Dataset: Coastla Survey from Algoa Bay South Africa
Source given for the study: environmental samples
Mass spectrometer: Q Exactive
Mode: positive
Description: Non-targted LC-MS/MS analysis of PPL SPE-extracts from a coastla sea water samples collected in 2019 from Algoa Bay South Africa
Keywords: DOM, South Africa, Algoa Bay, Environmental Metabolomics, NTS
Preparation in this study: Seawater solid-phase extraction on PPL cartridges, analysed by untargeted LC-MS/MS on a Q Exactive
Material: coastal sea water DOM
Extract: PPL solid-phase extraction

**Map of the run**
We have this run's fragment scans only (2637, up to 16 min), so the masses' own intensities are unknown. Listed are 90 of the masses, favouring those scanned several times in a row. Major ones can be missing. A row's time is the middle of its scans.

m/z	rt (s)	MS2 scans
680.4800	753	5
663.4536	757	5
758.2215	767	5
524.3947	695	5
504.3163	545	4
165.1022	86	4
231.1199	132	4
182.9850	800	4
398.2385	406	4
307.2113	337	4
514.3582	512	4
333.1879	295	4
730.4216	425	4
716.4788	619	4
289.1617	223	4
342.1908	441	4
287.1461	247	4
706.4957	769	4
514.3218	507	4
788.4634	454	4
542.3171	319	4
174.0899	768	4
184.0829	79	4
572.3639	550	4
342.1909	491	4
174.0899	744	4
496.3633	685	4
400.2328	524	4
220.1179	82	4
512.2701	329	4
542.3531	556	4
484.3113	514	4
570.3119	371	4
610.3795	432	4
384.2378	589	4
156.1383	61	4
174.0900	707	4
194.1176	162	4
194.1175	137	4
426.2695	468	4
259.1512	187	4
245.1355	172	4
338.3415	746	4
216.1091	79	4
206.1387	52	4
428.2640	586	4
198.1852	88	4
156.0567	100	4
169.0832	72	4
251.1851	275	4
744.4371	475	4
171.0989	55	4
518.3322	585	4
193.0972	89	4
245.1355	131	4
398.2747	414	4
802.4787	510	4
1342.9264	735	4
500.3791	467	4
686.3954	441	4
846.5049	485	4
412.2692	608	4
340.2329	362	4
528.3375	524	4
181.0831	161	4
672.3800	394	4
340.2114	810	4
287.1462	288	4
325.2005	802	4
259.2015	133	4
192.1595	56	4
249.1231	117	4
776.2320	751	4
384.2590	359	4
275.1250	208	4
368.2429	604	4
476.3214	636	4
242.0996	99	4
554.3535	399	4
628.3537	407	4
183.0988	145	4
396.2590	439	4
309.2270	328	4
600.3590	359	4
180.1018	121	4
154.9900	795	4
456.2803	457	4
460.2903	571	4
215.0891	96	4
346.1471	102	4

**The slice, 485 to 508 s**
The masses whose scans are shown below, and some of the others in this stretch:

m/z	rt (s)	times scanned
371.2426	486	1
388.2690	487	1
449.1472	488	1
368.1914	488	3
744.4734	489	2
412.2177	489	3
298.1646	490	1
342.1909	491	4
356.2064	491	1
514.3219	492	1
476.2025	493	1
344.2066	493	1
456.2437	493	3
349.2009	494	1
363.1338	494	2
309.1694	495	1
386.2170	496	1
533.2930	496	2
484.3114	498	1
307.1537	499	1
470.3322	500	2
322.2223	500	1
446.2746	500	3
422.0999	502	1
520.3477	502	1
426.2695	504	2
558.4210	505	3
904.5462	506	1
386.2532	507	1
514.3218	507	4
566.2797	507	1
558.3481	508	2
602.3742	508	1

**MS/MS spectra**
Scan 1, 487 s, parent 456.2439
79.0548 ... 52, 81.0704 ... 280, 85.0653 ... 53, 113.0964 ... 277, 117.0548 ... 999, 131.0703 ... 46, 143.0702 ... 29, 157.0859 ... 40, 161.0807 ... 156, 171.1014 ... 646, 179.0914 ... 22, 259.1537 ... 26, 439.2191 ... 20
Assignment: Ion C19H38NO11+, likely [M+NH4]+ of C19H34O11; structure open. Estimated probability 0.88.
Fragment ions: 79.0548 C6H7+ | 81.0704 C6H9+ | 85.0653 C5H9O+ | 113.0964 C7H13O+ | 117.0548 C5H9O3+ | 131.0703 C6H11O3+ | 161.0807 C7H13O4+ | 171.1014 C9H15O3+

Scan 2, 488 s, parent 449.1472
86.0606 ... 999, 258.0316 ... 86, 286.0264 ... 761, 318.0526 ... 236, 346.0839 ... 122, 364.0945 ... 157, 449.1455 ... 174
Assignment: Ion C22H26ClN2O6+, likely [M+H]+ of C22H25ClN2O6; structure open. Estimated probability 0.97.
Fragment ions: 86.0606 C4H8NO+ | 258.0316 C14H9ClNO2+ | 286.0264 C15H9ClNO3+ | 318.0526 C16H13ClNO4+ | 346.0839 C18H17ClNO4+ | 364.0945 C18H19ClNO5+ | 449.1455 C22H26ClN2O6+ precursor
Possible structures for C22H25ClN2O6 [M+H]+ (probability): CCOC(=O)c1c(COCCNC(C)=O)nc(C)c(C(=O)OC)c1-c1ccccc1Cl (in silico), p=0.20 | something else, p=0.80

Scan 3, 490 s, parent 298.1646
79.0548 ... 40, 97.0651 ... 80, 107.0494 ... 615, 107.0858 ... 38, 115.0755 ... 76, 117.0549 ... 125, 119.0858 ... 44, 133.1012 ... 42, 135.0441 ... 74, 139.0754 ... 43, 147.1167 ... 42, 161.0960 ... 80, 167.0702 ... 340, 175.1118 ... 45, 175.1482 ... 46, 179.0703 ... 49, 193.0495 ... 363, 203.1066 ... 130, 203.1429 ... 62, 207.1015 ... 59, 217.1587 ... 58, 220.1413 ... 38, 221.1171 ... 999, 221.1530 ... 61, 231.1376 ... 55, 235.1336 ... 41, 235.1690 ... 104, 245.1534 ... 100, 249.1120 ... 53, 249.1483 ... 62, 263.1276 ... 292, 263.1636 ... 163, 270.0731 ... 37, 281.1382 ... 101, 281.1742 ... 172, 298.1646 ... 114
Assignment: Ion C15H24NO5+, likely [M+NH4]+ of C15H20O5; structure open. Estimated probability 0.98.
Fragment ions: 79.0548 C6H7+ | 97.0651 C6H9O+ | 107.0494 C7H7O+ | 115.0755 C6H11O2+ | 117.0549 C5H9O3+ | 119.0858 C9H11+ | 133.1012 C10H13+ | 135.0441 C8H7O2+ | 139.0754 C8H11O2+ | 147.1167 C11H15+ | 161.0960 C11H13O+ | 167.0702 C9H11O3+ | 175.1118 C12H15O+ | 175.1482 C13H19+ | 179.0703 C10H11O3+ | 203.1066 C13H15O2+ | 203.1429 C14H19O+ | 207.1015 C12H15O3+ | 221.1171 C13H17O3+ | 221.1530 C14H21O2+ | 235.1336 C14H19O3+ | 249.1120 C14H17O4+ | 263.1276 C15H19O4+ | 281.1382 C15H21O5+ | 298.1646 C15H24NO5+ precursor

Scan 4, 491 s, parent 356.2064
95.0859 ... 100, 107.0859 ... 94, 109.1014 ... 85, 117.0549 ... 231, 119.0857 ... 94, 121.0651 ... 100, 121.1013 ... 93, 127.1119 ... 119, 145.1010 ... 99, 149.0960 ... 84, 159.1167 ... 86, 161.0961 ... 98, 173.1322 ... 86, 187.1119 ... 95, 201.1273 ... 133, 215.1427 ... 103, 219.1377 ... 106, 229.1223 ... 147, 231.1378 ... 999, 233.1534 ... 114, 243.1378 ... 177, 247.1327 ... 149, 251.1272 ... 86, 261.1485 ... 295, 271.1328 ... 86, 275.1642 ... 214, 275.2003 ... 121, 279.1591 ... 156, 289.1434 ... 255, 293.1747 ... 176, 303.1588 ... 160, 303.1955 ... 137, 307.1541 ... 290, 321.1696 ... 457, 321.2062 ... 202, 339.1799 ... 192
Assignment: Ion C18H30NO6+, likely [M+NH4]+ of C18H26O6; structure open. Estimated probability 0.99.
Fragment ions: 95.0859 C7H11+ | 107.0859 C8H11+ | 109.1014 C8H13+ | 117.0549 C5H9O3+ | 119.0857 C9H11+ | 121.0651 C8H9O+ | 121.1013 C9H13+ | 127.1119 C8H15O+ | 145.1010 C11H13+ | 149.0960 C10H13O+ | 159.1167 C12H15+ | 161.0961 C11H13O+ | 173.1322 C13H17+ | 187.1119 C13H15O+ | 215.1427 C15H19O+ | 219.1377 C14H19O2+ | 229.1223 C15H17O2+ | 231.1378 C15H19O2+ | 233.1534 C15H21O2+ | 243.1378 C16H19O2+ | 247.1327 C15H19O3+ | 251.1272 C14H19O4+ | 261.1485 C16H21O3+ | 271.1328 C17H19O3+ | 275.1642 C17H23O3+ | 279.1591 C16H23O4+ | 289.1434 C17H21O4+ | 293.1747 C17H25O4+ | 303.1588 C18H23O4+ | 307.1541 C17H23O5+ | 321.1696 C18H25O5+ | 339.1799 C18H27O6+

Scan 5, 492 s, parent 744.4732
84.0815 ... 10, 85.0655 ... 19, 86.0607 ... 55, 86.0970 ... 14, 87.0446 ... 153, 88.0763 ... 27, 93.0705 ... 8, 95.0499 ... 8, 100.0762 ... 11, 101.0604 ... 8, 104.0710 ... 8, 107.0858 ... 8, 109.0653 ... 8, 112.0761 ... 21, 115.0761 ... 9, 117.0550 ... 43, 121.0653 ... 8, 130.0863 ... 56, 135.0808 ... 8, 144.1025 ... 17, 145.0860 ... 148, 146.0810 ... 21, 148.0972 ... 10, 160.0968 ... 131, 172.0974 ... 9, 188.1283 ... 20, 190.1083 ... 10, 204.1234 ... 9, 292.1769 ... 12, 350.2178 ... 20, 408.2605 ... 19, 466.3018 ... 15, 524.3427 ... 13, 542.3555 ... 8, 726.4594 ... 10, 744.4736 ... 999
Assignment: The ion is best explained as C35H70NO15+.
Fragment ions: 84.0815 C5H10N+ | 85.0655 C5H9O+ | 86.0607 C4H8NO+ | 86.0970 C5H12N+ | 87.0446 C4H7O2+ | 88.0763 C4H10NO+ | 93.0705 C7H9+ | 95.0499 C6H7O+ | 100.0762 C5H10NO+ | 101.0604 C5H9O2+ | 104.0710 C4H10NO2+ | 107.0858 C8H11+ | 109.0653 C7H9O+ | 112.0761 C6H10NO+ | 115.0761 C6H11O2+ | 117.0550 C5H9O3+ | 121.0653 C8H9O+ | 130.0863 C6H12NO2+ | 135.0808 C9H11O+ | 144.1025 C7H14NO2+ | 145.0860 C7H13O3+ | 146.0810 C6H12NO3+ | 148.0972 C6H14NO3+ | 160.0968 C7H14NO3+ | 172.0974 C8H14NO3+ | 188.1283 C9H18NO3+ | 190.1083 C8H16NO4+ | 204.1234 C9H18NO4+ | 350.2178 C16H32NO7+ | 408.2605 C19H38NO8+ | 466.3018 C22H44NO9+ | 524.3427 C25H50NO10+ | 542.3555 C25H52NO11+ | 744.4736 C35H70NO15+ precursor

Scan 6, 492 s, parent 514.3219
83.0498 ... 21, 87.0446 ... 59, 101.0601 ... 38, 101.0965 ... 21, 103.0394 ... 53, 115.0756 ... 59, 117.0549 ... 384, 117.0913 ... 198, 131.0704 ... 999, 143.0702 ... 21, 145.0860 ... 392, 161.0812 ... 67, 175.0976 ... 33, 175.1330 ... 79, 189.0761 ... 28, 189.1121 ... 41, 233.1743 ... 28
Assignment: Ion C23H48NO11+, likely [M+NH4]+ of C23H44O11; structure open. Estimated probability 0.96.
Fragment ions: 87.0446 C4H7O2+ | 103.0394 C4H7O3+ | 115.0756 C6H11O2+ | 117.0549 C5H9O3+ | 117.0913 C6H13O2+ | 131.0704 C6H11O3+ | 145.0860 C7H13O3+ | 161.0812 C7H13O4+ | 175.1330 C9H19O3+ | 189.1121 C9H17O4+
Possible structures for C23H44O11 [M+NH4]+ (probability): C=COCCOCCOCCOCCOCCOCCOCCOCCOCCC(=O)OCC, p=0.17 | C=CCOCCOCCOCCOCCOCCOCCOCCOCCOCCC(=O)OC, p=0.04 | something else, p=0.79

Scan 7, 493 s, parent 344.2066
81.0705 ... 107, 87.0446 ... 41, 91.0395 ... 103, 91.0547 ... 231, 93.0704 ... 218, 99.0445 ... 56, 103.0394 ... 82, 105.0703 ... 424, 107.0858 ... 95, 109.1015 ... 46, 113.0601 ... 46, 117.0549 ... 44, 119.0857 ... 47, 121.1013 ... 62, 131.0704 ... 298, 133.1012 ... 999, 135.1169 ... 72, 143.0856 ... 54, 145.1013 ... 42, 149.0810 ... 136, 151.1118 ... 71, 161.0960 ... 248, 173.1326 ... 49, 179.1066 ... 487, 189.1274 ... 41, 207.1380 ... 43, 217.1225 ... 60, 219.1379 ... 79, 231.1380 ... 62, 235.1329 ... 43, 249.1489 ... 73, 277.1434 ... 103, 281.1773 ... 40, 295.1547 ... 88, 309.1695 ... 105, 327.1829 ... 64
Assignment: Ion C17H30NO6+, likely [M+NH4]+ of C17H26O6; structure open. Estimated probability 0.99.
Fragment ions: 81.0705 C6H9+ | 87.0446 C4H7O2+ | 91.0395 C3H7O3+ | 91.0547 C7H7+ | 93.0704 C7H9+ | 99.0445 C5H7O2+ | 103.0394 C4H7O3+ | 105.0703 C8H9+ | 107.0858 C8H11+ | 109.1015 C8H13+ | 113.0601 C6H9O2+ | 117.0549 C5H9O3+ | 119.0857 C9H11+ | 121.1013 C9H13+ | 131.0704 C6H11O3+ | 133.1012 C10H13+ | 135.1169 C10H15+ | 143.0856 C11H11+ | 145.1013 C11H13+ | 149.0810 C6H13O4+ | 151.1118 C10H15O+ | 161.0960 C11H13O+ | 173.1326 C13H17+ | 179.1066 C11H15O2+ | 189.1274 C13H17O+ | 207.1380 C13H19O2+ | 217.1225 C14H17O2+ | 219.1379 C14H19O2+ | 231.1380 C15H19O2+ | 235.1329 C14H19O3+ | 249.1489 C15H21O3+ | 277.1434 C16H21O4+ | 295.1547 C16H23O5+ | 309.1695 C17H25O5+

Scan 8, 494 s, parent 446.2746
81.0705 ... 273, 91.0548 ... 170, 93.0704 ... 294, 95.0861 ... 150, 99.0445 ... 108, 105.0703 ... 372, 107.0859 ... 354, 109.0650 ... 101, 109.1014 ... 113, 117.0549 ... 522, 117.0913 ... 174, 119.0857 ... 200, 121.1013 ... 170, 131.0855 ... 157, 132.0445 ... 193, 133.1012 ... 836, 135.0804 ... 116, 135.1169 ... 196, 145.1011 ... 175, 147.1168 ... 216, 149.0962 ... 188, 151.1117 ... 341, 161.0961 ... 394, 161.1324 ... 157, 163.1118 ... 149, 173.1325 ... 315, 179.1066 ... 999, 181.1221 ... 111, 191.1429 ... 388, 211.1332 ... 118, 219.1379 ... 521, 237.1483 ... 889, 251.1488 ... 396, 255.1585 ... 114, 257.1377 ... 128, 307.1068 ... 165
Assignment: Composition C22H40NO8+; not identified further. Estimated probability 0.92.
Fragment ions: 81.0705 C6H9+ | 91.0548 C7H7+ | 93.0704 C7H9+ | 95.0861 C7H11+ | 99.0445 C5H7O2+ | 105.0703 C8H9+ | 107.0859 C8H11+ | 109.0650 C7H9O+ | 109.1014 C8H13+ | 117.0549 C5H9O3+ | 117.0913 C6H13O2+ | 119.0857 C9H11+ | 121.1013 C9H13+ | 131.0855 C10H11+ | 133.1012 C10H13+ | 135.0804 C9H11O+ | 135.1169 C10H15+ | 145.1011 C11H13+ | 147.1168 C11H15+ | 149.0962 C10H13O+ | 151.1117 C10H15O+ | 161.0961 C11H13O+ | 161.1324 C12H17+ | 163.1118 C11H15O+ | 173.1325 C13H17+ | 179.1066 C11H15O2+ | 181.1221 C11H17O2+ | 191.1429 C13H19O+ | 211.1332 C12H19O3+ | 219.1379 C14H19O2+ | 237.1483 C14H21O3+ | 251.1488 C11H23O6+ | 255.1585 C14H23O4+ | 257.1377 C13H21O5+

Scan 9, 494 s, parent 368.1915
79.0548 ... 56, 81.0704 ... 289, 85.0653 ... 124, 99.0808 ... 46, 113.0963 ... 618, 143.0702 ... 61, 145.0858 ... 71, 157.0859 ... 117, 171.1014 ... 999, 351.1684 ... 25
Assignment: Ion C15H30NO9+, likely [M+NH4]+ of C15H26O9; structure open. Estimated probability 0.88.
Fragment ions: 79.0548 C6H7+ | 81.0704 C6H9+ | 85.0653 C5H9O+ | 99.0808 C6H11O+ | 113.0963 C7H13O+ | 143.0702 C7H11O3+ | 145.0858 C7H13O3+ | 157.0859 C8H13O3+ | 171.1014 C9H15O3+
Possible structures for C15H26O9 [M+NH4]+ (probability): 2,2-bis(ethoxycarbonyloxymethyl)butyl ethyl carbonate, CCOC(=O)OCC(CC)(COC(=O)OCC)COC(=O)OCC, p=0.15 | something else, p=0.85

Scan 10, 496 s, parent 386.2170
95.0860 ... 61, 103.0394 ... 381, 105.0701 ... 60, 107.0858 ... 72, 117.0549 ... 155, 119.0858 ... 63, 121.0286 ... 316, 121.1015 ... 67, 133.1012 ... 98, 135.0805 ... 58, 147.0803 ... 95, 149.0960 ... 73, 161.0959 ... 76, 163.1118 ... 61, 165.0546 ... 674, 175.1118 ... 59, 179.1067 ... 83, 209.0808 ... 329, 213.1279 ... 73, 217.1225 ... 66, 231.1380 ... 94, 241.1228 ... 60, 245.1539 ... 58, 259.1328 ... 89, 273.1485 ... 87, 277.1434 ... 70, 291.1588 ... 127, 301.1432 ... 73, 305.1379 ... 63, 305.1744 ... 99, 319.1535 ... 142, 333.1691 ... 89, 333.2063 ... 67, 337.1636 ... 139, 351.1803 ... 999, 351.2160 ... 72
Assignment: Ion C19H32NO7+, likely [M+NH4]+ of C19H28O7; structure open. Estimated probability 0.94.
Fragment ions: 95.0860 C7H11+ | 103.0394 C4H7O3+ | 105.0701 C8H9+ | 107.0858 C8H11+ | 117.0549 C5H9O3+ | 119.0858 C9H11+ | 121.0286 C7H5O2+ | 121.1015 C9H13+ | 133.1012 C10H13+ | 135.0805 C9H11O+ | 147.0803 C10H11O+ | 149.0960 C10H13O+ | 161.0959 C11H13O+ | 163.1118 C11H15O+ | 165.0546 C9H9O3+ | 175.1118 C12H15O+ | 179.1067 C11H15O2+ | 209.0808 C11H13O4+ | 241.1228 C16H17O2+ | 245.1539 C16H21O2+ | 259.1328 C16H19O3+ | 273.1485 C17H21O3+ | 277.1434 C16H21O4+ | 291.1588 C17H23O4+ | 301.1432 C18H21O4+ | 305.1379 C17H21O5+ | 305.1744 C18H25O4+ | 319.1535 C18H23O5+ | 333.1691 C19H25O5+ | 351.1803 C19H27O6+

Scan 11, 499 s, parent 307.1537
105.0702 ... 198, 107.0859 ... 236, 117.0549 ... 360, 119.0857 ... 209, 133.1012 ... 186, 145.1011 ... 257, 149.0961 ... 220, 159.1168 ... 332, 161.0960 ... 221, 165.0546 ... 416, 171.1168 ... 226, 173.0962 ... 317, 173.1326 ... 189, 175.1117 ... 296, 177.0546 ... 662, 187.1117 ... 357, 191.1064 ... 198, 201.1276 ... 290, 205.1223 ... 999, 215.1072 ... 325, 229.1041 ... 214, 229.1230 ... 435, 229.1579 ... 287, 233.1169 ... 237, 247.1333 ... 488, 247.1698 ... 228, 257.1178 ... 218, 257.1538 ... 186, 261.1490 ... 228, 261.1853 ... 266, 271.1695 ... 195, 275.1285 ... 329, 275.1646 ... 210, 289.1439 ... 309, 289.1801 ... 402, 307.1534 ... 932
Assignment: Composition C17H23O5+; not identified further. Estimated probability 1.00.
Fragment ions: 105.0702 C8H9+ | 107.0859 C8H11+ | 117.0549 C5H9O3+ | 119.0857 C9H11+ | 133.1012 C10H13+ | 145.1011 C11H13+ | 149.0961 C10H13O+ | 159.1168 C12H15+ | 161.0960 C11H13O+ | 165.0546 C9H9O3+ | 171.1168 C13H15+ | 173.0962 C12H13O+ | 173.1326 C13H17+ | 175.1117 C12H15O+ | 177.0546 C10H9O3+ | 187.1117 C13H15O+ | 191.1064 C12H15O2+ | 201.1276 C14H17O+ | 205.1223 C13H17O2+ | 215.1072 C14H15O2+ | 229.1230 C15H17O2+ | 229.1579 C16H21O+ | 233.1169 C14H17O3+ | 247.1333 C15H19O3+ | 257.1178 C16H17O3+ | 261.1490 C16H21O3+ | 275.1285 C16H19O4+ | 289.1439 C17H21O4+ | 307.1534 C17H23O5+ precursor

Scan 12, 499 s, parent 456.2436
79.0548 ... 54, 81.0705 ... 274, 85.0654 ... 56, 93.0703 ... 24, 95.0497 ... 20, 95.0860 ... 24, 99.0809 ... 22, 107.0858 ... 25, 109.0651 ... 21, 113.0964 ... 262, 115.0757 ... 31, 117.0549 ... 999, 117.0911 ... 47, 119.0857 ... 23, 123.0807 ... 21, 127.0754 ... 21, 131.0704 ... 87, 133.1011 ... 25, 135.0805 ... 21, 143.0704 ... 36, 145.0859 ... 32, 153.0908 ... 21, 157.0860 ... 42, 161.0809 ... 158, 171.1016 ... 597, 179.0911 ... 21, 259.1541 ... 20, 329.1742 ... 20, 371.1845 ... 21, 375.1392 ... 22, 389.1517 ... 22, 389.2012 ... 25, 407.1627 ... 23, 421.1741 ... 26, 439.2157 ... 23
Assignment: Ion C19H38NO11+, likely [M+NH4]+ of C19H34O11; structure open. Estimated probability 0.86.
Fragment ions: 79.0548 C6H7+ | 81.0705 C6H9+ | 85.0654 C5H9O+ | 113.0964 C7H13O+ | 117.0549 C5H9O3+ | 117.0911 C6H13O2+ | 131.0704 C6H11O3+ | 157.0860 C8H13O3+ | 161.0809 C7H13O4+ | 171.1016 C9H15O3+

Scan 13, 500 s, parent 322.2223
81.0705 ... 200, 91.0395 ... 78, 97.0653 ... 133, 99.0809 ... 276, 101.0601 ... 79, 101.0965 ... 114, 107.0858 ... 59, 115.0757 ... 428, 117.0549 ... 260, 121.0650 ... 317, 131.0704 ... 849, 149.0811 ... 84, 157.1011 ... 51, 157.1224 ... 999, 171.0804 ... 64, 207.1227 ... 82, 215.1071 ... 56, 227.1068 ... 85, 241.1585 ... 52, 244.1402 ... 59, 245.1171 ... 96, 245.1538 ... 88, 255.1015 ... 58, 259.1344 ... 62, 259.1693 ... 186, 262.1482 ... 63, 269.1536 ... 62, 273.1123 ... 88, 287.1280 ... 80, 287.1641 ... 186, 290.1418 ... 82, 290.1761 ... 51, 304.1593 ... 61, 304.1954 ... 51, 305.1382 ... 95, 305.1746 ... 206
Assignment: Ion C15H32NO6+, likely [M+NH4]+ of C15H28O6; structure open. Estimated probability 0.99.
Fragment ions: 81.0705 C6H9+ | 91.0395 C3H7O3+ | 97.0653 C6H9O+ | 99.0809 C6H11O+ | 101.0601 C5H9O2+ | 101.0965 C6H13O+ | 107.0858 C8H11+ | 115.0757 C6H11O2+ | 117.0549 C5H9O3+ | 121.0650 C8H9O+ | 131.0704 C6H11O3+ | 149.0811 C6H13O4+ | 157.1011 C12H13+ | 157.1224 C9H17O2+ | 171.0804 C12H11O+ | 207.1227 C9H19O5+

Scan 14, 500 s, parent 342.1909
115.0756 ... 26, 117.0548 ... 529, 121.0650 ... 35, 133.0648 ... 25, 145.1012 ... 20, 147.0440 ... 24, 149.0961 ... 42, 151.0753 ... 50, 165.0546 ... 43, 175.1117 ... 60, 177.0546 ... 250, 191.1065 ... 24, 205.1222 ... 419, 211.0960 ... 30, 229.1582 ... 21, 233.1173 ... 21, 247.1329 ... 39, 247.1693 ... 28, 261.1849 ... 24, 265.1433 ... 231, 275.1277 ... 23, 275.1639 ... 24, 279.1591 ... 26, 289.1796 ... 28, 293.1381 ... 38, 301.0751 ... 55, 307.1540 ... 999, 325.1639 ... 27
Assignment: Ion C17H28NO6+, likely [M+NH4]+ of C17H24O6; structure open. Estimated probability 0.97.
Fragment ions: 117.0548 C5H9O3+ | 149.0961 C10H13O+ | 151.0753 C9H11O2+ | 165.0546 C9H9O3+ | 175.1117 C12H15O+ | 177.0546 C10H9O3+ | 205.1222 C13H17O2+ | 265.1433 C15H21O4+ | 307.1540 C17H23O5+

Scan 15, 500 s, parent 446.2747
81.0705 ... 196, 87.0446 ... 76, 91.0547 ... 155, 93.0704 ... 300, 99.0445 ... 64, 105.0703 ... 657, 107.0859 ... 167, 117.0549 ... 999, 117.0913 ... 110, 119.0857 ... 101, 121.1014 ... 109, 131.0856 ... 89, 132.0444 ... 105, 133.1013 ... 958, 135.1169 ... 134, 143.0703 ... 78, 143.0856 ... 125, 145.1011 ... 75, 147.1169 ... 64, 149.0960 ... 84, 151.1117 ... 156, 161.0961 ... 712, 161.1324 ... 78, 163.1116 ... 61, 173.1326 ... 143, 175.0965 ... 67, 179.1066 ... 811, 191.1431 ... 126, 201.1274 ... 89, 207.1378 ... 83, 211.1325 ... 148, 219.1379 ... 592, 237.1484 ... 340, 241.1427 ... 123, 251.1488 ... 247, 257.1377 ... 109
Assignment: Composition C22H40NO8+; not identified further. Estimated probability 0.92.
Fragment ions: 81.0705 C6H9+ | 87.0446 C4H7O2+ | 91.0547 C7H7+ | 93.0704 C7H9+ | 99.0445 C5H7O2+ | 105.0703 C8H9+ | 107.0859 C8H11+ | 117.0549 C5H9O3+ | 117.0913 C6H13O2+ | 119.0857 C9H11+ | 121.1014 C9H13+ | 131.0856 C10H11+ | 133.1013 C10H13+ | 135.1169 C10H15+ | 143.0703 C7H11O3+ | 143.0856 C11H11+ | 145.1011 C11H13+ | 147.1169 C11H15+ | 149.0960 C10H13O+ | 151.1117 C10H15O+ | 161.0961 C11H13O+ | 161.1324 C12H17+ | 163.1116 C11H15O+ | 173.1326 C13H17+ | 175.0965 C8H15O4+ | 179.1066 C11H15O2+ | 191.1431 C13H19O+ | 201.1274 C14H17O+ | 207.1378 C13H19O2+ | 211.1325 C12H19O3+ | 219.1379 C14H19O2+ | 237.1484 C14H21O3+ | 241.1427 C13H21O4+ | 251.1488 C11H23O6+ | 257.1377 C13H21O5+

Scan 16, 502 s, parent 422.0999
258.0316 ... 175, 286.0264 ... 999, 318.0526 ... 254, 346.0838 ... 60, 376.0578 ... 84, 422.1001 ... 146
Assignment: O-Des[2-aminoethyl]-O-carboxymethyl dehydroamlodipine, CCOC(=O)c1c(COCC(=O)O)nc(C)c(C(=O)OC)c1-c1ccccc1Cl; C20H20ClNO7, [M+H]+. No standard was run. Estimated probability 0.95.
Fragment ions: 258.0316 C14H9ClNO2+ | 286.0264 C15H9ClNO3+ | 318.0526 C16H13ClNO4+ | 346.0838 C18H17ClNO4+ (piece *Cc1nc(C)c(C(=O)OC)c(-c2ccccc2Cl)c1C(=O)OCC) | 376.0578 C18H15ClNO6+ | 422.1001 C20H21ClNO7+ precursor
Possible structures for C20H20ClNO7 [M+H]+ (probability): O-Des[2-aminoethyl]-O-carboxymethyl dehydroamlodipine, CCOC(=O)c1c(COCC(=O)O)nc(C)c(C(=O)OC)c1-c1ccccc1Cl, p=0.95 | something else, p=0.05

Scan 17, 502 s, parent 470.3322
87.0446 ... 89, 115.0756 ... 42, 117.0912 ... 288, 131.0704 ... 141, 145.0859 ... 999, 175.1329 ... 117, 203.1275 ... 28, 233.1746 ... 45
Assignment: Ion C22H48NO9+, likely [M+NH4]+ of C22H44O9; structure open. Estimated probability 0.85.
Fragment ions: 87.0446 C4H7O2+ | 115.0756 C6H11O2+ | 117.0912 C6H13O2+ | 131.0704 C6H11O3+ | 145.0859 C7H13O3+ | 175.1329 C9H19O3+ | 233.1746 C12H25O4+

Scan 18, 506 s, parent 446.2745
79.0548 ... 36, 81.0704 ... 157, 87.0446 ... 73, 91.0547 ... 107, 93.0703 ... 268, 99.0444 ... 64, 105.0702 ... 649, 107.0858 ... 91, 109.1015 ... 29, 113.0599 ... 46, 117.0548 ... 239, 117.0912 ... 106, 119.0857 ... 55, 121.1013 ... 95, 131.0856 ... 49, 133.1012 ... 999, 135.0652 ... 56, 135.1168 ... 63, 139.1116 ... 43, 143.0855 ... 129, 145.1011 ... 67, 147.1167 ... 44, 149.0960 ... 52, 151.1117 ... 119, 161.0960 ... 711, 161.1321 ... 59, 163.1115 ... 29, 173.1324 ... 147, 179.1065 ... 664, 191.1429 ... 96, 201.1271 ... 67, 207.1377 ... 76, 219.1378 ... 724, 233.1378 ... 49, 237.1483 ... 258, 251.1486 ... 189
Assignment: Composition C22H40NO8+; not identified further. Estimated probability 0.92.
Fragment ions: 81.0704 C6H9+ | 87.0446 C4H7O2+ | 91.0547 C7H7+ | 93.0703 C7H9+ | 99.0444 C5H7O2+ | 105.0702 C8H9+ | 107.0858 C8H11+ | 113.0599 C6H9O2+ | 117.0548 C5H9O3+ | 117.0912 C6H13O2+ | 119.0857 C9H11+ | 121.1013 C9H13+ | 131.0856 C10H11+ | 133.1012 C10H13+ | 135.0652 C5H11O4+ | 135.1168 C10H15+ | 139.1116 C9H15O+ | 143.0855 C11H11+ | 145.1011 C11H13+ | 147.1167 C11H15+ | 149.0960 C10H13O+ | 151.1117 C10H15O+ | 161.0960 C11H13O+ | 161.1321 C12H17+ | 173.1324 C13H17+ | 179.1065 C11H15O2+ | 191.1429 C13H19O+ | 201.1271 C14H17O+ | 207.1377 C13H19O2+ | 219.1378 C14H19O2+ | 233.1378 C11H21O5+ | 237.1483 C14H21O3+ | 251.1486 C11H23O6+

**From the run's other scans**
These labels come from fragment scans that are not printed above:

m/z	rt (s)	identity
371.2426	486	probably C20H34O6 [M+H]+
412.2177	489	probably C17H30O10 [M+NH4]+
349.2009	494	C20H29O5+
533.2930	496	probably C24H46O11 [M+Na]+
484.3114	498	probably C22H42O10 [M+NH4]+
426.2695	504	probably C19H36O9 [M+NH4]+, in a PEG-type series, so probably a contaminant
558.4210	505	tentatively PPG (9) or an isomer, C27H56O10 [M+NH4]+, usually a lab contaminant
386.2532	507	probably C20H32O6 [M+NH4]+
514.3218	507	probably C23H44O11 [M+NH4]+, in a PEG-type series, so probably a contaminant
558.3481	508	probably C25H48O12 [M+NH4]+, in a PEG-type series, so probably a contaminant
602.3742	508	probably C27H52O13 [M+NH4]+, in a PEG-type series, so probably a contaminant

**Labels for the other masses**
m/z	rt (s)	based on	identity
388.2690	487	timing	probably [M+NH4]+ of the molecule that gives 371.2426 (C20H34O6)
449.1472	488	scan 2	probably C22H25ClN2O6 [M+H]+
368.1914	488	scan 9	probably C15H26O9 [M+NH4]+
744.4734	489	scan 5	C35H70NO15+
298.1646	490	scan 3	probably C15H20O5 [M+NH4]+
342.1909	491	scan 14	probably C17H24O6 [M+NH4]+
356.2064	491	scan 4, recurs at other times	probably C18H26O6 [M+NH4]+ (perhaps background, or a peak's tail)
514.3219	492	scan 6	probably C23H44O11 [M+NH4]+, in a PEG-type series, so probably a contaminant
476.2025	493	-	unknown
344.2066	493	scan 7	probably C17H26O6 [M+NH4]+
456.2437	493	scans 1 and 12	probably C19H34O11 [M+NH4]+
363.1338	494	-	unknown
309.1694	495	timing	probably [M+H-H2O]+ of the molecule that gives 344.2066 (C17H26O6)
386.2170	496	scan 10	probably C19H28O7 [M+NH4]+
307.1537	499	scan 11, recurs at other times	C17H23O5+ (perhaps background, or a peak's tail)
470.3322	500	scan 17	probably C22H44O9 [M+NH4]+
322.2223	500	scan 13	probably C15H28O6 [M+NH4]+
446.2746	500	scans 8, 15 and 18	C22H40NO8+
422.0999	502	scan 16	O-Des[2-aminoethyl]-O-carboxymethyl dehydroamlodipine, C20H20ClNO7 [M+H]+
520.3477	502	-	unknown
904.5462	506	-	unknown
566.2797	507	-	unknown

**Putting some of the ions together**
- At 486 s, 2 masses probably come from one molecule, C20H34O6: 371.2426 [M+H]+ and 388.2690 [M+NH4]+.
- At 493 s, 2 masses probably come from one molecule, C17H26O6: 344.2066 [M+NH4]+ and 309.1694 [M+H-H2O]+.